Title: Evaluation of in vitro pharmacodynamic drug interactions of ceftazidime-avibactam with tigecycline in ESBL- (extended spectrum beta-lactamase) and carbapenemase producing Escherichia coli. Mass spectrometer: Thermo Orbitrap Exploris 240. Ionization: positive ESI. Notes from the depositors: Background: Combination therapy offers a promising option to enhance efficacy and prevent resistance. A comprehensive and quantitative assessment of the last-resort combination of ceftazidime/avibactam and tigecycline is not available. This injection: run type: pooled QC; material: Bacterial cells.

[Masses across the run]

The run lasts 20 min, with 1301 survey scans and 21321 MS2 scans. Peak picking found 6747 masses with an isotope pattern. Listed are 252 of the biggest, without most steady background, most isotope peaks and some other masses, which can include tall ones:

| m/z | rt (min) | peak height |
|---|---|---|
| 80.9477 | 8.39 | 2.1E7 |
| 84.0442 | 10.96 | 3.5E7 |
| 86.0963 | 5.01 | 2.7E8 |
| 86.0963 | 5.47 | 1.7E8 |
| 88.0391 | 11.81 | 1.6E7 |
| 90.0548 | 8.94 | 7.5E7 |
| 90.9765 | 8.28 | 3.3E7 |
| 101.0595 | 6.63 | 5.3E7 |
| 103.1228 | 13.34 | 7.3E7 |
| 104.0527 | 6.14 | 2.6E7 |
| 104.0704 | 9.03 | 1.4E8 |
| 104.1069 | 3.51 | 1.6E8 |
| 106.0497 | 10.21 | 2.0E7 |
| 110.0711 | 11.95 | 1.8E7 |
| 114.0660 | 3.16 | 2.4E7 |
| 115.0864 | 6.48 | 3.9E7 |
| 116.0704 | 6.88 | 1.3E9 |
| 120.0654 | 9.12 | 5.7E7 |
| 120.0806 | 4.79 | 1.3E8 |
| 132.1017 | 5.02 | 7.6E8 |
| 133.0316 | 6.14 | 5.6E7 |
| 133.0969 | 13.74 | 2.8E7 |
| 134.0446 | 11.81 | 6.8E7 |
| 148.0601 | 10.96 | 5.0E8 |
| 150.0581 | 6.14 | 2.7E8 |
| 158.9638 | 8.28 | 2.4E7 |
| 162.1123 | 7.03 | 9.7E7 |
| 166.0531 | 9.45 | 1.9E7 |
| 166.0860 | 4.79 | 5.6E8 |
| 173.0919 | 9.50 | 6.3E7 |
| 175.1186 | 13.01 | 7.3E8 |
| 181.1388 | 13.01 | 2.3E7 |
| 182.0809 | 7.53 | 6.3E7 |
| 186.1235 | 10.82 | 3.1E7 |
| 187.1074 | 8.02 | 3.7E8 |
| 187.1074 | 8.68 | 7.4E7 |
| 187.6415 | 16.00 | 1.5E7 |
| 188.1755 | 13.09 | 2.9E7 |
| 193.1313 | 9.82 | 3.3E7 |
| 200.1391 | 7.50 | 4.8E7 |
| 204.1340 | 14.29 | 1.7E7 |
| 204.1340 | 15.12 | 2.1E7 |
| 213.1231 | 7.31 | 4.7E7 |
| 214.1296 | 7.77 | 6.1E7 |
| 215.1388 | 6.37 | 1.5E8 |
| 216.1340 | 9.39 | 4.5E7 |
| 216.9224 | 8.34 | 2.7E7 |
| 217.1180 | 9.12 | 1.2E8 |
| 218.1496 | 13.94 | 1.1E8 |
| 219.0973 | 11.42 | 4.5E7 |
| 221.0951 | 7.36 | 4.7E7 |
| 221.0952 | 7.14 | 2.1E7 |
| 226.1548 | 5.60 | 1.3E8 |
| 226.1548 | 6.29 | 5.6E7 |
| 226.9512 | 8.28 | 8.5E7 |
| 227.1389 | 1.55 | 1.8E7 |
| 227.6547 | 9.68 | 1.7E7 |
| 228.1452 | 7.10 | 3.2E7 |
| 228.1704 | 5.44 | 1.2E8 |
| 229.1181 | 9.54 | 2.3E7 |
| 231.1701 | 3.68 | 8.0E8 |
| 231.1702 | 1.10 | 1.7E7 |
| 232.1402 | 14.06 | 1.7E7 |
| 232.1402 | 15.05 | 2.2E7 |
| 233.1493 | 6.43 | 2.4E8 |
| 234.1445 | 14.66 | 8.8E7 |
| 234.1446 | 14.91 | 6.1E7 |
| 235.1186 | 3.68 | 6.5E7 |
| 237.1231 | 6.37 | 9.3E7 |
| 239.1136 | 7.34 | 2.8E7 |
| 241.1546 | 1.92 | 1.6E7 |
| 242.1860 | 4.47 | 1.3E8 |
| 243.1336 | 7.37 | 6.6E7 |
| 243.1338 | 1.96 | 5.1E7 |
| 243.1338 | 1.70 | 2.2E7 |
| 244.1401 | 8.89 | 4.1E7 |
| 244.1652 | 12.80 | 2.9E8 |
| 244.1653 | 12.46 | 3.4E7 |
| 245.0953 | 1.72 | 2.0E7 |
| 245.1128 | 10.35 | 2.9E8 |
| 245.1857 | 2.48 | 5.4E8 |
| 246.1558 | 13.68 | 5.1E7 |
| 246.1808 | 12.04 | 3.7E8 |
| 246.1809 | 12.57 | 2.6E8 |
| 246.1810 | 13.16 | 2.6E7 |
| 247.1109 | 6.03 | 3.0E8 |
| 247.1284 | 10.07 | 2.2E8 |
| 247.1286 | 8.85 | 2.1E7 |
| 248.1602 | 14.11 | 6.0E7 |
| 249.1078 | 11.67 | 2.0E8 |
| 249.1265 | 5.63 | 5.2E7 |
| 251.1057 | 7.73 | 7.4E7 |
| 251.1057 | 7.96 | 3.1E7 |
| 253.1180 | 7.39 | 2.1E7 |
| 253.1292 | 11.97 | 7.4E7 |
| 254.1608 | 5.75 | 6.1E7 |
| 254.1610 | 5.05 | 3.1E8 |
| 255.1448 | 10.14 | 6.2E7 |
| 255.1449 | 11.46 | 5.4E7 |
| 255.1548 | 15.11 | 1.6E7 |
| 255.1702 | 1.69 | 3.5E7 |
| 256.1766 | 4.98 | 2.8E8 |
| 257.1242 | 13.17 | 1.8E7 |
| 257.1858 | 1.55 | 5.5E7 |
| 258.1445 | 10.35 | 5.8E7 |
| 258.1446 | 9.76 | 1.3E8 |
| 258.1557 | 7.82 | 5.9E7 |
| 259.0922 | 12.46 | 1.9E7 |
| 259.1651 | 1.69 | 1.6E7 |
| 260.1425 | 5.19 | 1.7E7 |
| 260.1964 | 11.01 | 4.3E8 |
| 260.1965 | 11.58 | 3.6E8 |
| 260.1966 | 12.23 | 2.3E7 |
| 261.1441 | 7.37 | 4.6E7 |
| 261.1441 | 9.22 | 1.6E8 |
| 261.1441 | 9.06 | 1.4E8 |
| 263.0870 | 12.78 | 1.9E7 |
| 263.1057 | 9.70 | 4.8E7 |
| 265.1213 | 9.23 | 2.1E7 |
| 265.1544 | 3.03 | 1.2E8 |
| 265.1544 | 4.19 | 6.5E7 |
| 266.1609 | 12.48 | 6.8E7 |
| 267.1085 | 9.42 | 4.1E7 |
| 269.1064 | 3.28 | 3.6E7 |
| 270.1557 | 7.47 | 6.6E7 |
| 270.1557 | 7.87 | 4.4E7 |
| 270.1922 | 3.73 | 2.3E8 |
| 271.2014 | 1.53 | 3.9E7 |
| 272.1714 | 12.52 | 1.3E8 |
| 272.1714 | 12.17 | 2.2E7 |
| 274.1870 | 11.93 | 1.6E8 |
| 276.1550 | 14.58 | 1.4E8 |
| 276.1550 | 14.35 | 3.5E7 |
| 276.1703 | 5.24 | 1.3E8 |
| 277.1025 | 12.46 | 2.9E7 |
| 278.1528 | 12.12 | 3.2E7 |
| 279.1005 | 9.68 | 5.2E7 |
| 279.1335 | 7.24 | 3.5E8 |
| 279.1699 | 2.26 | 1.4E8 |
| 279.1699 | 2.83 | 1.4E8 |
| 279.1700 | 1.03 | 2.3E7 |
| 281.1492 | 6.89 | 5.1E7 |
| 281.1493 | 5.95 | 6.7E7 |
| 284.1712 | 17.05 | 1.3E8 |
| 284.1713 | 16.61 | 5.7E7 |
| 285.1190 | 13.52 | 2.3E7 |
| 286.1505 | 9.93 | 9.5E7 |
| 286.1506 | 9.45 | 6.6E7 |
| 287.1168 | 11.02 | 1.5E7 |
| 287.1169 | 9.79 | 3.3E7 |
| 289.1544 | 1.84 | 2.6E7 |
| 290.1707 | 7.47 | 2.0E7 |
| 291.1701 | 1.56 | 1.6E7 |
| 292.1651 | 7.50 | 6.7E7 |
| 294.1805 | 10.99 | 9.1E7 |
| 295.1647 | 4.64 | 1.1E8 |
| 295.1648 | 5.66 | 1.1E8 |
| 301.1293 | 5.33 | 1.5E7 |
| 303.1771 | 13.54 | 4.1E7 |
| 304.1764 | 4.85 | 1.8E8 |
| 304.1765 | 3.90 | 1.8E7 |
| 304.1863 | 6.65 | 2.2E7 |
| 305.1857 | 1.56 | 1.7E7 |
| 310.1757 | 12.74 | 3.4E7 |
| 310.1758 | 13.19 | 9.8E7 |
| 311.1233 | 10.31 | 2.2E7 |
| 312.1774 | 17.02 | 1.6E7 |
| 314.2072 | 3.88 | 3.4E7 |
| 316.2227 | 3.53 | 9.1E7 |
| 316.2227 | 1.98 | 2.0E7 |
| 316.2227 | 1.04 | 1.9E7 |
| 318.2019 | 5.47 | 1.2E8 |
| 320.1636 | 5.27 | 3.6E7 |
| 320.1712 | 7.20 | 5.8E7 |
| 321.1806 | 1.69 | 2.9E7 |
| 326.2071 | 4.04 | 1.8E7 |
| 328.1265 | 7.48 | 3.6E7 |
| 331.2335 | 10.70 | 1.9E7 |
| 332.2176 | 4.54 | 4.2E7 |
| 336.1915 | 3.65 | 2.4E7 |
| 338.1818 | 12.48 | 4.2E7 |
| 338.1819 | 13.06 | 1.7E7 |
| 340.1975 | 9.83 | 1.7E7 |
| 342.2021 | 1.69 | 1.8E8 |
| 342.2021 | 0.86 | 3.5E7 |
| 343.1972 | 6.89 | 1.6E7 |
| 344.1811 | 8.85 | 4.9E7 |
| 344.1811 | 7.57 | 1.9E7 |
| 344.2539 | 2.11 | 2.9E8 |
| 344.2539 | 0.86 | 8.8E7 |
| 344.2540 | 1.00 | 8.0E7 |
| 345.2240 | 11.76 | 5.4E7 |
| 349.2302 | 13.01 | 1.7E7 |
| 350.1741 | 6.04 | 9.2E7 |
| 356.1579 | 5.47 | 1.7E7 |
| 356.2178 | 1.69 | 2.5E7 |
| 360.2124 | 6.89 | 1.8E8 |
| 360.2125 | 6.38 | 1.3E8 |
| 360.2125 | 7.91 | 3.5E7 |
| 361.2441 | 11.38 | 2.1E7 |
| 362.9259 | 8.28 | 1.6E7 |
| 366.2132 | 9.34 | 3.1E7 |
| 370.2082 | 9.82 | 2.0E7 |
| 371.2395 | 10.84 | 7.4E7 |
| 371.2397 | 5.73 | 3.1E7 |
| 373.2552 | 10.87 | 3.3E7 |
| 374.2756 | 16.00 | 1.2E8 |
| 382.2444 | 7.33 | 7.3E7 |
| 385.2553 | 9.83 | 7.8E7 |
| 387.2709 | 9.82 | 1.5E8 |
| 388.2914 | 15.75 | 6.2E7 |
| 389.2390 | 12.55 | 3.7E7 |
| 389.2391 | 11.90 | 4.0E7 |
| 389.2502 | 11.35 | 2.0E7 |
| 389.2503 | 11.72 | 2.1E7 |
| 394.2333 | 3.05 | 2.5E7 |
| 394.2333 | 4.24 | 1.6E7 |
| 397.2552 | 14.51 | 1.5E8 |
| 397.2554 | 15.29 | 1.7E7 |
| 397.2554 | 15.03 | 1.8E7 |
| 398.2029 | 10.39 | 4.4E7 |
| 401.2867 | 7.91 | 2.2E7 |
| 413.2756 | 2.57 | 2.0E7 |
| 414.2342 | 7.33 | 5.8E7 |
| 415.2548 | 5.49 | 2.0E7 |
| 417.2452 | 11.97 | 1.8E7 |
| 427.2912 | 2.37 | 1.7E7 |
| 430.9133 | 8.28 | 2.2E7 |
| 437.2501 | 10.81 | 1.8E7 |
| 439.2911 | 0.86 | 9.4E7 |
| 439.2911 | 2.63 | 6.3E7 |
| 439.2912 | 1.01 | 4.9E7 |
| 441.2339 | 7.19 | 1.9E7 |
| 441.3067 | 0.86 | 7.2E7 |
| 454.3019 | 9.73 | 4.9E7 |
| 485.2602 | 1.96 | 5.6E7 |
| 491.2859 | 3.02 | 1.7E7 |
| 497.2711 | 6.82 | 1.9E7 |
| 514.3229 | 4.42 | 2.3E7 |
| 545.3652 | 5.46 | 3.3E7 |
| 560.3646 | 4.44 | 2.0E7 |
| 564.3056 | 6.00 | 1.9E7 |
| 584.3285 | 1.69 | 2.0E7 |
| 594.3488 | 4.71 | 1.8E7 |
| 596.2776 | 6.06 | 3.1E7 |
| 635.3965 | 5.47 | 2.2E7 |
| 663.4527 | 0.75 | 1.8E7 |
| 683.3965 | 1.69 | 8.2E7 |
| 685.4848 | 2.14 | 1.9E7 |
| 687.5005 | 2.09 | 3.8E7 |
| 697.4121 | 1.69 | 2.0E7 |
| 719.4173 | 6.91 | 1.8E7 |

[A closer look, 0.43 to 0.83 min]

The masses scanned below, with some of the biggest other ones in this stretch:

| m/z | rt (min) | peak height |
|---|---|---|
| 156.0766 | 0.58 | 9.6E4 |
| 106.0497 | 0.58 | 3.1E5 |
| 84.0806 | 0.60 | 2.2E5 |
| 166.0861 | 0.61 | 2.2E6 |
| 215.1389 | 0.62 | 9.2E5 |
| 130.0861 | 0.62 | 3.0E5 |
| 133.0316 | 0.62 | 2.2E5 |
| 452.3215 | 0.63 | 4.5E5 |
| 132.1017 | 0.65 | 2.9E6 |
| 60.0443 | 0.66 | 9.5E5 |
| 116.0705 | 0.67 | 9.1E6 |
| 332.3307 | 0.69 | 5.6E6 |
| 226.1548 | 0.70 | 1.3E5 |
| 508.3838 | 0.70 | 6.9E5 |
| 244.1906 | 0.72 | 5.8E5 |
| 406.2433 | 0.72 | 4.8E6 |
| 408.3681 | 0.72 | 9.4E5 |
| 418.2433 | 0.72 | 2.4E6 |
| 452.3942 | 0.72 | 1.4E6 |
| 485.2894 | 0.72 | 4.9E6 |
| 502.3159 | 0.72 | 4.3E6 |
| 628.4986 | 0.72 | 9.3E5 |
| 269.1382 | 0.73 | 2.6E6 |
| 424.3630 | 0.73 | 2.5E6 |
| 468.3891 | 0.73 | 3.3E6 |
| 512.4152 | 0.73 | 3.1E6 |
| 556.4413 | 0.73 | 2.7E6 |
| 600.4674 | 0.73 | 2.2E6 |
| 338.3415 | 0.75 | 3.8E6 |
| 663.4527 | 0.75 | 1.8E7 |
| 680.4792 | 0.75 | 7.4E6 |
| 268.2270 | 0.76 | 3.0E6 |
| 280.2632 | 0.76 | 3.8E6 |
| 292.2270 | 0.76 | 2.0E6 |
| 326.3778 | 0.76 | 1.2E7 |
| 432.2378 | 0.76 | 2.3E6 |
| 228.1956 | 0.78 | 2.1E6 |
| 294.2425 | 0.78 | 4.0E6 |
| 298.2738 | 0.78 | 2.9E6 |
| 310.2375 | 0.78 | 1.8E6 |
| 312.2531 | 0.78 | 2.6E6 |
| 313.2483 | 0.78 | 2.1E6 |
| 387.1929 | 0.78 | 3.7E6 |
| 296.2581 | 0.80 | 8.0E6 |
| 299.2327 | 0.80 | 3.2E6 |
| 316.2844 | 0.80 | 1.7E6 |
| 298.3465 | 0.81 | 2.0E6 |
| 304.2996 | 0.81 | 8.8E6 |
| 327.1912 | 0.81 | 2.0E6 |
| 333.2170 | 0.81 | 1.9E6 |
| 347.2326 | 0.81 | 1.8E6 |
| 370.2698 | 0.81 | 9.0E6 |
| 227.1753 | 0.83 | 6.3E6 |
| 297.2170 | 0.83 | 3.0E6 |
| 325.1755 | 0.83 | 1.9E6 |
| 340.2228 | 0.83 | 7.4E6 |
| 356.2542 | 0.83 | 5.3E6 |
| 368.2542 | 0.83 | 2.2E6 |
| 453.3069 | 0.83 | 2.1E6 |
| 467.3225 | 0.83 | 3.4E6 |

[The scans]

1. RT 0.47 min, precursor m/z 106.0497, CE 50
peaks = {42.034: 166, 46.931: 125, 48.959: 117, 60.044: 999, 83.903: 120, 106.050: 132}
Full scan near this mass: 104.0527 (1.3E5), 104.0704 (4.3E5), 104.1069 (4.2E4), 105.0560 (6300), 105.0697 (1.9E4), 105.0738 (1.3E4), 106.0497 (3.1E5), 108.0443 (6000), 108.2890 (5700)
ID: Ion C3H8NO3+, likely [M+H]+ of C3H7NO3; structure open. Estimated probability 0.95. Class: Carboxylic acids and derivatives.
Structure candidates for C3H7NO3 [M+H]+, most likely first: 37% SERINE, NC(CO)C(=O)O; 63% something else
Assigned peaks: 106.050: C3H8NO3+ precursor; 60.044: C2H6NO+; 42.034: C2H4N+

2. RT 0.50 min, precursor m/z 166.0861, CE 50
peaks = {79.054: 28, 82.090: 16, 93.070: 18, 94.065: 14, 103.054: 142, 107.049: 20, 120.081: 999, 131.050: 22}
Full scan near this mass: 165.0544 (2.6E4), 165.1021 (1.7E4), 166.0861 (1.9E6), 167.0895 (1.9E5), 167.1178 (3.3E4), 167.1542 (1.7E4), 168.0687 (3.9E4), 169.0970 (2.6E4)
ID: [M+H]+ of Phenylalanine (C9H11NO2); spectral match. c1ccccc1CC(N)C(=O)O. (Carboxylic acids and derivatives).
Assigned peaks: 131.050: C9H7O+; 120.081: C8H10N+; 107.049: C7H7O+; 103.054: C8H7+; 93.070: C7H9+; 79.054: C6H7+

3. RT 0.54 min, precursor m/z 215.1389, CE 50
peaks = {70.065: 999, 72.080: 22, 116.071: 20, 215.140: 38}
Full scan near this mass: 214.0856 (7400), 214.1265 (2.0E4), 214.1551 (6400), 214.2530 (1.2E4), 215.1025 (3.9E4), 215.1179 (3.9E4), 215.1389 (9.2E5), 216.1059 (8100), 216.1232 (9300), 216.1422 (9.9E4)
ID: [M+H]+ of C10H18N2O3; probably H-Pro-Val-OH, CC(C)C(NC(=O)C1CCCN1)C(=O)O or a near isomer. Estimated probability 0.78. Class: Carboxylic acids and derivatives.
Assigned peaks: 215.140: C10H19N2O3+ precursor; 70.065: C4H8N+

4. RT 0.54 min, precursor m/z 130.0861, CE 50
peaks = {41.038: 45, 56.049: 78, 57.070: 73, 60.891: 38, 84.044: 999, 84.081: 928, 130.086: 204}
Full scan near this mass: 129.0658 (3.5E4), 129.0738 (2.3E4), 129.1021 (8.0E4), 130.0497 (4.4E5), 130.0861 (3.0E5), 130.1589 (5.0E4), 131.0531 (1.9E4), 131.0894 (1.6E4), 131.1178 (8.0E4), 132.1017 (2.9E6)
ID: Tentatively Pipecolic acid, O=C(O)C1CCCCN1 (C6H11NO2, [M+H]+). Estimated probability 0.69. Class: Carboxylic acids and derivatives. The spectrum may be mixed.
Structure candidates for C6H11NO2 [M+H]+, most likely first: 69% Pipecolic acid, O=C(O)C1CCCCN1; 31% something else
Assigned peaks: 130.086: C6H12NO2+ precursor; 84.081: C5H10N+; 84.044: C4H6NO+; 57.070: C4H9+; 56.049: C3H6N+; 41.038: C3H5+

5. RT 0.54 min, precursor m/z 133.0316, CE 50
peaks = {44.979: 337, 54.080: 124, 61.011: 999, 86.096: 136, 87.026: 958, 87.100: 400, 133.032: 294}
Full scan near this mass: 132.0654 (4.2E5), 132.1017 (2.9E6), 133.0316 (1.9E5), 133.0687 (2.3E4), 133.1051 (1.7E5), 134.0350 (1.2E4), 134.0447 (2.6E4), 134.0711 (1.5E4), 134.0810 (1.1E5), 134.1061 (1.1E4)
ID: Precursor loses CH2O2 to 87.026. The spectrum may be mixed.

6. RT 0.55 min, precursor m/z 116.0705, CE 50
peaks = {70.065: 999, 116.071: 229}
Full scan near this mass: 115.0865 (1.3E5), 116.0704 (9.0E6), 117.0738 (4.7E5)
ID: [M+H]+ of C5H9NO2, probably Proline, O=C(O)C1CCCN1. A better scan would help confirm this. Estimated probability 0.84.
Structure candidates for C5H9NO2 [M+H]+, most likely first: 84% Proline, O=C(O)C1CCCN1; 16% something else
Assigned peaks: 116.071: C5H10NO2+ precursor; 70.065: C4H8N+ pyrrolinium (proline/pyrrolidine immonium)

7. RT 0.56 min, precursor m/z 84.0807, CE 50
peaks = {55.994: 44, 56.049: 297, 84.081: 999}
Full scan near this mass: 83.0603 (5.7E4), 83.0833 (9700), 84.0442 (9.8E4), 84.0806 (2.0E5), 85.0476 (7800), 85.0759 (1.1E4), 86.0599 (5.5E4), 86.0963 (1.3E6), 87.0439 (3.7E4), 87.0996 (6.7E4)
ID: Ion C5H10N+, likely [M+H-H2O]+ of C5H11NO; structure open. A better scan would help confirm this. Estimated probability 0.82.
Structure candidates, most likely first: 16% Pentanenitrile, CCCCC#N as [M+H]+; 3% piperidin-4-ol, OC1CCNCC1 as [M+H-H2O]+; 81% something else
Assigned peaks: 84.081: C5H10N+ precursor; 56.049: C3H6N+

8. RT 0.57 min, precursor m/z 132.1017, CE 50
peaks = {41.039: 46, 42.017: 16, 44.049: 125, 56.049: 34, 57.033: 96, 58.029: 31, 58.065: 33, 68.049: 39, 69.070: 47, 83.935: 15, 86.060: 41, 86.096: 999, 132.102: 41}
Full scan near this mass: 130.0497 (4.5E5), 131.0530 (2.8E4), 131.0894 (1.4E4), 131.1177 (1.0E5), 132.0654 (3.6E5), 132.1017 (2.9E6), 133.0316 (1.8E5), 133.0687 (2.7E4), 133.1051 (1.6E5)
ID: [M+H]+ of C6H13NO2; probably Leucine, CC(C)CC(N)C(=O)O or a near isomer. Estimated probability 0.84. Class: Carboxylic acids and derivatives.
Assigned peaks: 132.102: C6H14NO2+ precursor; 86.096: C5H12N+; 86.060: C4H8NO+; 69.070: C5H9+; 57.033: C3H5O+; 44.049: C2H6N+; 41.039: C3H5+

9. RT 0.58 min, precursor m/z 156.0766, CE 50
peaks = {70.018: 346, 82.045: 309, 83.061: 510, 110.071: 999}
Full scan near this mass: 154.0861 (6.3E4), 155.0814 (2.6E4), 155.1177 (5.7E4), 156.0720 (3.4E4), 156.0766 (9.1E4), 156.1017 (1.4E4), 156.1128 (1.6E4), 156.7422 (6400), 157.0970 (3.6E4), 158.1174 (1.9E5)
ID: Ion C6H10N3O2+, likely [M+H]+ of C6H9N3O2; structure open. Estimated probability 0.90.
Structure candidates for C6H9N3O2 [M+H]+, most likely first: 43% histidine, NC(Cc1c[nH]cn1)C(=O)O; 57% something else
Assigned peaks: 110.071: C5H8N3+; 83.061: C4H7N2+

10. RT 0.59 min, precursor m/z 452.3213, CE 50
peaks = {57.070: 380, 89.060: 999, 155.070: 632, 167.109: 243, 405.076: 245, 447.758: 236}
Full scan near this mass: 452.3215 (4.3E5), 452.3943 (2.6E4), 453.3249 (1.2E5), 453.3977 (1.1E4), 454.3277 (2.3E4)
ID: Tentatively Bis[2-(2-butoxyethoxy)ethyl] hexandioate, CCCCOCCOCCOC(=O)CCCCC(=O)OCCOCCOCCCC or a related isomer (C22H42O8, [M+NH4]+). Estimated probability 0.57.
Structure candidates for C22H42O8 [M+NH4]+, most likely first: 29% Bis[2-(2-butoxyethoxy)ethyl] hexandioate, CCCCOCCOCCOC(=O)CCCCC(=O)OCCOCCOCCCC; 71% something else
Assigned peaks: 155.070: C8H11O3+; 89.060: C4H9O2+; 57.070: C4H9+

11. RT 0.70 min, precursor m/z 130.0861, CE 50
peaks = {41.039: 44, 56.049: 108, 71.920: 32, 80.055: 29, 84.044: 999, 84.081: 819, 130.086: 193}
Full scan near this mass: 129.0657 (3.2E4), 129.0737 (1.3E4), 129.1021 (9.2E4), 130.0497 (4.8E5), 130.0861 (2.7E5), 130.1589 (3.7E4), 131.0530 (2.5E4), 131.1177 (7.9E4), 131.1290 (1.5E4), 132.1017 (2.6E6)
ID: Composition C6H12NO2+; not identified further. May be an in-source fragment. Estimated probability 1.00.
Assigned peaks: 130.086: C6H12NO2+ precursor; 84.081: C5H10N+; 84.044: C4H6NO+; 56.049: C3H6N+; 41.039: C3H5+

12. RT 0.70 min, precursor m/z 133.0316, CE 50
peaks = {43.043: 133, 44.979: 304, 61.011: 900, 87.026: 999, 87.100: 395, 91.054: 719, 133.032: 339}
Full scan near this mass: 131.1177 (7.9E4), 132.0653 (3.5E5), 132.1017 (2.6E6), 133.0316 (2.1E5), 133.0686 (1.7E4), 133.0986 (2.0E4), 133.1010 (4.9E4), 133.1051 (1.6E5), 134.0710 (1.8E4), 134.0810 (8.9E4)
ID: Composition C5H9O2S+; not identified further. Estimated probability 1.00.
Structure candidates for C5H8O2S [M+H]+, most likely first: 18% 3-methylsulfanyloxolan-2-one, CSC1CCOC1=O; 82% something else
Assigned peaks: 133.032: C5H9O2S+ precursor; 87.026: C4H7S+; 61.011: C2H5S+; 44.979: CHS+

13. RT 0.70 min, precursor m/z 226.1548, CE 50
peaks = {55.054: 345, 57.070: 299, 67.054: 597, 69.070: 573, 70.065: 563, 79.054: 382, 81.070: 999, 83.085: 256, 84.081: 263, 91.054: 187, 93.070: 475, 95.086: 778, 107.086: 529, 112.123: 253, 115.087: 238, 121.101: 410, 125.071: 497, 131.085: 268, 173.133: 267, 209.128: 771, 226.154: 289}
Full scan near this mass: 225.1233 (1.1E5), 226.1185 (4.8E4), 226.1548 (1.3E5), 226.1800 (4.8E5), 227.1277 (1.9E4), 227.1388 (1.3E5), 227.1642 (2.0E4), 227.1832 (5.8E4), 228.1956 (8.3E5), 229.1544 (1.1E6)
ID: Composition C11H20N3O2+; not identified further. Estimated probability 0.94.
Assigned peaks: 226.154: C11H20N3O2+ precursor; 209.128: C11H17N2O2+; 131.085: C10H11+; 125.071: C6H9N2O+; 121.101: C9H13+; 115.087: C5H11N2O+; 107.086: C8H11+; 95.086: C7H11+; 93.070: C7H9+; 91.054: C7H7+; 84.081: C5H10N+; 83.085: C6H11+; 81.070: C6H9+; 79.054: C6H7+; 70.065: C4H8N+; 69.070: C5H9+; 67.054: C5H7+; 57.070: C4H9+; 55.054: C4H7+

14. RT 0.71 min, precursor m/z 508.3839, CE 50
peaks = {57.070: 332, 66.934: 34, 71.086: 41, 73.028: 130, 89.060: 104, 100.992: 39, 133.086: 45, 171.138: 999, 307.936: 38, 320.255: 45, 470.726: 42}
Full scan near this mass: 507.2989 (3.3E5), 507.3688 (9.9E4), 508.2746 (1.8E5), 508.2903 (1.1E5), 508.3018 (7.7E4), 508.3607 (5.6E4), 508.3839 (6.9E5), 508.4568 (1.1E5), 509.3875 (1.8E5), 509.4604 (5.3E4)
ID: Ion C26H54NO8+, likely [M+NH4]+ of C26H50O8; structure open. Estimated probability 0.96.
Structure candidates for C26H50O8 [M+NH4]+, most likely first: 46% CCCCC(CC)C(=O)OCCOCCOCCOCCOCCOC(=O)C(CC)CCCC; 3% CCCCCCCC(=O)OCCOCCOCCOCCOCCOC(=O)C(CC)CCCC; 51% something else
Assigned peaks: 171.138: C10H19O2+; 133.086: C6H13O3+; 89.060: C4H9O2+; 73.028: C3H5O2+; 71.086: C5H11+; 57.070: C4H9+

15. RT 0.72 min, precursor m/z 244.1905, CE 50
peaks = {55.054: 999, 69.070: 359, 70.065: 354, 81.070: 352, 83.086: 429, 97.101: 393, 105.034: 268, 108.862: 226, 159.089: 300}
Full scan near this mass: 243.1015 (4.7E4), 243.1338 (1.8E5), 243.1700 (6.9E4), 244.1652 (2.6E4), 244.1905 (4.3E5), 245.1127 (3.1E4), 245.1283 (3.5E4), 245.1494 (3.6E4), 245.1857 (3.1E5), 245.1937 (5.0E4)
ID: Composition C13H26NO3+; not identified further. Estimated probability 0.99.
Assigned peaks: 105.034: C7H5O+; 97.101: C7H13+; 83.086: C6H11+; 81.070: C6H9+; 70.065: C4H8N+; 69.070: C5H9+; 55.054: C4H7+

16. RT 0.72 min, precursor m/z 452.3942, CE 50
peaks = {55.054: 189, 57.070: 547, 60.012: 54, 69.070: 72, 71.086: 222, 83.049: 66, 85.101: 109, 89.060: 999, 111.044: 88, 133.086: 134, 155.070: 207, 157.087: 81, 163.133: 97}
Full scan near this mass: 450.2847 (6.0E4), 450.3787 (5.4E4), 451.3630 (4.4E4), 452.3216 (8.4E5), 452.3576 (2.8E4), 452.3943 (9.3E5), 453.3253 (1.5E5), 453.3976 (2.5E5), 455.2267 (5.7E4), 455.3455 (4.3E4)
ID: Ion C24H54NO6+, likely [M+NH4]+ of C24H50O6; structure open. Estimated probability 0.95. Class: Organooxygen compounds.
Structure candidates for C24H50O6 [M+NH4]+, most likely first: 46% CCCCCCCCCCCCCCOCCOCCOCCOCCOCCO; 54% something else
Assigned peaks: 163.133: C8H19O3+; 155.070: C8H11O3+; 111.044: C6H7O2+; 85.101: C6H13+; 83.049: C5H7O+; 71.086: C5H11+; 69.070: C5H9+; 57.070: C4H9+; 55.054: C4H7+

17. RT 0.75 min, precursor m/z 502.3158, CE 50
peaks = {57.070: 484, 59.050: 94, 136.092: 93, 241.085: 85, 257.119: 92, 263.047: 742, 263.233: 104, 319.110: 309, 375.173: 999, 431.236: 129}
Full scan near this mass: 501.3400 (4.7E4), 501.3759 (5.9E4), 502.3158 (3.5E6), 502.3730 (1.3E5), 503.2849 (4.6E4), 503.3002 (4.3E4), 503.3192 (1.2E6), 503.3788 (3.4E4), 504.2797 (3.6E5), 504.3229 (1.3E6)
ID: Ion formula probably C29H44NO6+. A better scan would help confirm this. Some main peaks are unassigned, so the spectrum may be mixed.

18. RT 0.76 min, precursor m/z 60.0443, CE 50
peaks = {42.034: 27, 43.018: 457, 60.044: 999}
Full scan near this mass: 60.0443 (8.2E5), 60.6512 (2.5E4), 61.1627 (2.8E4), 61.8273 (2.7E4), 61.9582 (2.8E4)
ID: Composition C2H6NO+; not identified further. Estimated probability 1.00. Class: Carboximidic acids and derivatives.
Assigned peaks: 60.044: C2H6NO+ precursor; 43.018: C2H3O+; 42.034: C2H4N+

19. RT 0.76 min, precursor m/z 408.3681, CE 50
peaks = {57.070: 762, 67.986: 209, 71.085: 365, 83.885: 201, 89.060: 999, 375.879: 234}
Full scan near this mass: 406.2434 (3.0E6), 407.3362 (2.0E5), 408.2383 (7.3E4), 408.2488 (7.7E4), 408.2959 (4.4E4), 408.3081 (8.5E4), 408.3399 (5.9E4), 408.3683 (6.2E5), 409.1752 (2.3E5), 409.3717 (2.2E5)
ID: Ion formula probably C22H50NO5+. Estimated probability 0.57.
Structure candidates for C22H46O5 [M+NH4]+, most likely first: 20% 2-[2-[2-(2-tetradecoxyethoxy)ethoxy]ethoxy]ethanol, CCCCCCCCCCCCCCOCCOCCOCCOCCO; 80% something else
Assigned peaks: 71.085: C5H11+; 57.070: C4H9+

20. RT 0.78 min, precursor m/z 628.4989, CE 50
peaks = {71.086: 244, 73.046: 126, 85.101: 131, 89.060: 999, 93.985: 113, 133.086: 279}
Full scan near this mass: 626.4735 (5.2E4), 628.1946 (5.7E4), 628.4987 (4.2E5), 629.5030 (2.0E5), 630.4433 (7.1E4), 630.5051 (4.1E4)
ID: Ion C32H70NO10+, likely [M+NH4]+ of C32H66O10; structure open. Estimated probability 0.91. Class: Organooxygen compounds.
Structure candidates for C32H66O10 [M+NH4]+, most likely first: 50% CCCCCCCCCCCCCCOCCOCCOCCOCCOCCOCCOCCOCCOCCO; 50% something else
Assigned peaks: 133.086: C6H13O3+; 89.060: C4H9O2+; 85.101: C6H13+; 71.086: C5H11+

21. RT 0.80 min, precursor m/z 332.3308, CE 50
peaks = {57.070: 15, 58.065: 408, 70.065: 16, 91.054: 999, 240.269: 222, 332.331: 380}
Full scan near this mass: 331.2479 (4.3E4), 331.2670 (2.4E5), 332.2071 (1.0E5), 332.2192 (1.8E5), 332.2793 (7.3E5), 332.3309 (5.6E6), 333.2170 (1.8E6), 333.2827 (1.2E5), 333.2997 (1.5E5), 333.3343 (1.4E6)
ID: Composition C23H42N+; not identified further. Estimated probability 1.00. Class: Benzene and substituted derivatives.
Assigned peaks: 332.331: C23H42N+ precursor; 240.269: C16H34N+; 91.054: C7H7+; 58.065: C3H8N+

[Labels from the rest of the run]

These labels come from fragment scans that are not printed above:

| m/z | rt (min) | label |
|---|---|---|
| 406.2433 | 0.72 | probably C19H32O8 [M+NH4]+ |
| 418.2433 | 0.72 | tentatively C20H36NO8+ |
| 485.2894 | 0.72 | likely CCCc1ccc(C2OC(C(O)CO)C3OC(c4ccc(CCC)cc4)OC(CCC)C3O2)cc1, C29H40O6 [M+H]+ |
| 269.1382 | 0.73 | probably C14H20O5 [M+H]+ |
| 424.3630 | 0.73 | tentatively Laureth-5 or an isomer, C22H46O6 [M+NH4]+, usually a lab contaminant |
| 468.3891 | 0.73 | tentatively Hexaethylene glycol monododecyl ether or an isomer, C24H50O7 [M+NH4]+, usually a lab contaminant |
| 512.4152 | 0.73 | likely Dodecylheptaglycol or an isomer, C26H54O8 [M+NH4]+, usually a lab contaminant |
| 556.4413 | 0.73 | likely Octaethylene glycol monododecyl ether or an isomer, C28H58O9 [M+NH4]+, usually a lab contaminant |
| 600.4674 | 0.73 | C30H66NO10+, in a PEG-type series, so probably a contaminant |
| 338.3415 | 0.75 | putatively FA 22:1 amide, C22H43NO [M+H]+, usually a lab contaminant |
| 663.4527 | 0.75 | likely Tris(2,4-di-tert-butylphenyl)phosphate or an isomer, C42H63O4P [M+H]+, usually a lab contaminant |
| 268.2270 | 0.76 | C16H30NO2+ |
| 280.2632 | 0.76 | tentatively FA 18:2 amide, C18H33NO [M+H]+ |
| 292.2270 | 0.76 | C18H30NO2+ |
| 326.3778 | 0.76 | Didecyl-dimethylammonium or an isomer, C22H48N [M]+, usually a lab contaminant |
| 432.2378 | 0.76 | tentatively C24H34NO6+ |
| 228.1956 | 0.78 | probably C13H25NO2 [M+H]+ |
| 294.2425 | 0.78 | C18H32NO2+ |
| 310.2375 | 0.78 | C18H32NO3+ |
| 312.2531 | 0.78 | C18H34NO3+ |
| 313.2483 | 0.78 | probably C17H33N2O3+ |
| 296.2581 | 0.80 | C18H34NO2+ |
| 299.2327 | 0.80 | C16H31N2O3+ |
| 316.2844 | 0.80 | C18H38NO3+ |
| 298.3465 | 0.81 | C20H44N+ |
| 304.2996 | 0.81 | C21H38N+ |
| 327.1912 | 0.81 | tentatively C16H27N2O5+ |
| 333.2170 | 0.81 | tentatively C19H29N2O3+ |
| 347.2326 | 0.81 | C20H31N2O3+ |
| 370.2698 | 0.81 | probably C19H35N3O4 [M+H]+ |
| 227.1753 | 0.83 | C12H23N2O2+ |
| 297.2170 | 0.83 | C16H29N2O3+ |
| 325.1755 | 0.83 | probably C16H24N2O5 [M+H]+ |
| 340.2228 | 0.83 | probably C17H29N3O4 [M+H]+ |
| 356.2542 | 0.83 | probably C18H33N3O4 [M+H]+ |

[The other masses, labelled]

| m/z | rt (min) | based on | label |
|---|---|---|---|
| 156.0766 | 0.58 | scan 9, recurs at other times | probably C6H9N3O2 [M+H]+ (perhaps background, or a peak's tail) |
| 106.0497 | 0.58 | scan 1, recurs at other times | probably C3H7NO3 [M+H]+ (perhaps background, or a peak's tail) |
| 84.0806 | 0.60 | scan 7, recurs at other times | probably C5H11NO [M+H-H2O]+ (perhaps background, or a peak's tail) |
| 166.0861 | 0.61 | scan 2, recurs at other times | putatively Phenylalanine, C9H11NO2 [M+H]+ (perhaps background, or a peak's tail) |
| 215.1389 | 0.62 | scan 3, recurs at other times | likely H-Pro-Val-OH or an isomer, C10H18N2O3 [M+H]+ (perhaps background, or a peak's tail) |
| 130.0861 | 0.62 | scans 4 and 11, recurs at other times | tentatively Pipecolic acid, C6H11NO2 [M+H]+ (the spectrum may be mixed) (perhaps background, or a peak's tail) |
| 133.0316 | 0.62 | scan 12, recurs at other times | C5H9O2S+ (perhaps background, or a peak's tail) |
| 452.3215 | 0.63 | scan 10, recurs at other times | tentatively Bis[2-(2-butoxyethoxy)ethyl] hexandioate or an isomer, C22H42O8 [M+NH4]+, usually a lab contaminant (perhaps background, or a peak's tail) |
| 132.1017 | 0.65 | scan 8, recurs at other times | likely Leucine or an isomer, C6H13NO2 [M+H]+ (perhaps background, or a peak's tail) |
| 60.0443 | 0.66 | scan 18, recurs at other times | C2H6NO+ (perhaps background, or a peak's tail) |
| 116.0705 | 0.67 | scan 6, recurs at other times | likely Proline, C5H9NO2 [M+H]+ (perhaps background, or a peak's tail) |
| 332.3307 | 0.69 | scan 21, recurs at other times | C23H42N+ (perhaps background, or a peak's tail) |
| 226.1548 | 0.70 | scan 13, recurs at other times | C11H20N3O2+ (perhaps background, or a peak's tail) |
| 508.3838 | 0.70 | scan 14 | probably C26H50O8 [M+NH4]+ |
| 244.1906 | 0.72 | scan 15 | C13H26NO3+ |
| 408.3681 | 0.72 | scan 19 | tentatively C22H50NO5+ |
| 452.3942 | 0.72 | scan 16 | probably C24H50O6 [M+NH4]+ |
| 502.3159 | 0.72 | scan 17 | tentatively C29H44NO6+ (the spectrum may be mixed) |
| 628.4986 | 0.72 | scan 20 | probably C32H66O10 [M+NH4]+ |
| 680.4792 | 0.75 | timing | probably [M+NH4]+ of the molecule that gives 663.4527 (likely Tris(2,4-di-tert-butylphenyl)phosphate or an isomer), usually a lab contaminant |
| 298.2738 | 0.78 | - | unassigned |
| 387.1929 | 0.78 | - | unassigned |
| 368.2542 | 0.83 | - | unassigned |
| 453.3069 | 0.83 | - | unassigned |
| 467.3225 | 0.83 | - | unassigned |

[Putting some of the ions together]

- At 0.75 min, 2 masses probably come from one molecule, likely Tris(2,4-di-tert-butylphenyl)phosphate or an isomer (C42H63O4P), usually a lab contaminant: 663.4527 [M+H]+ and 680.4792 [M+NH4]+.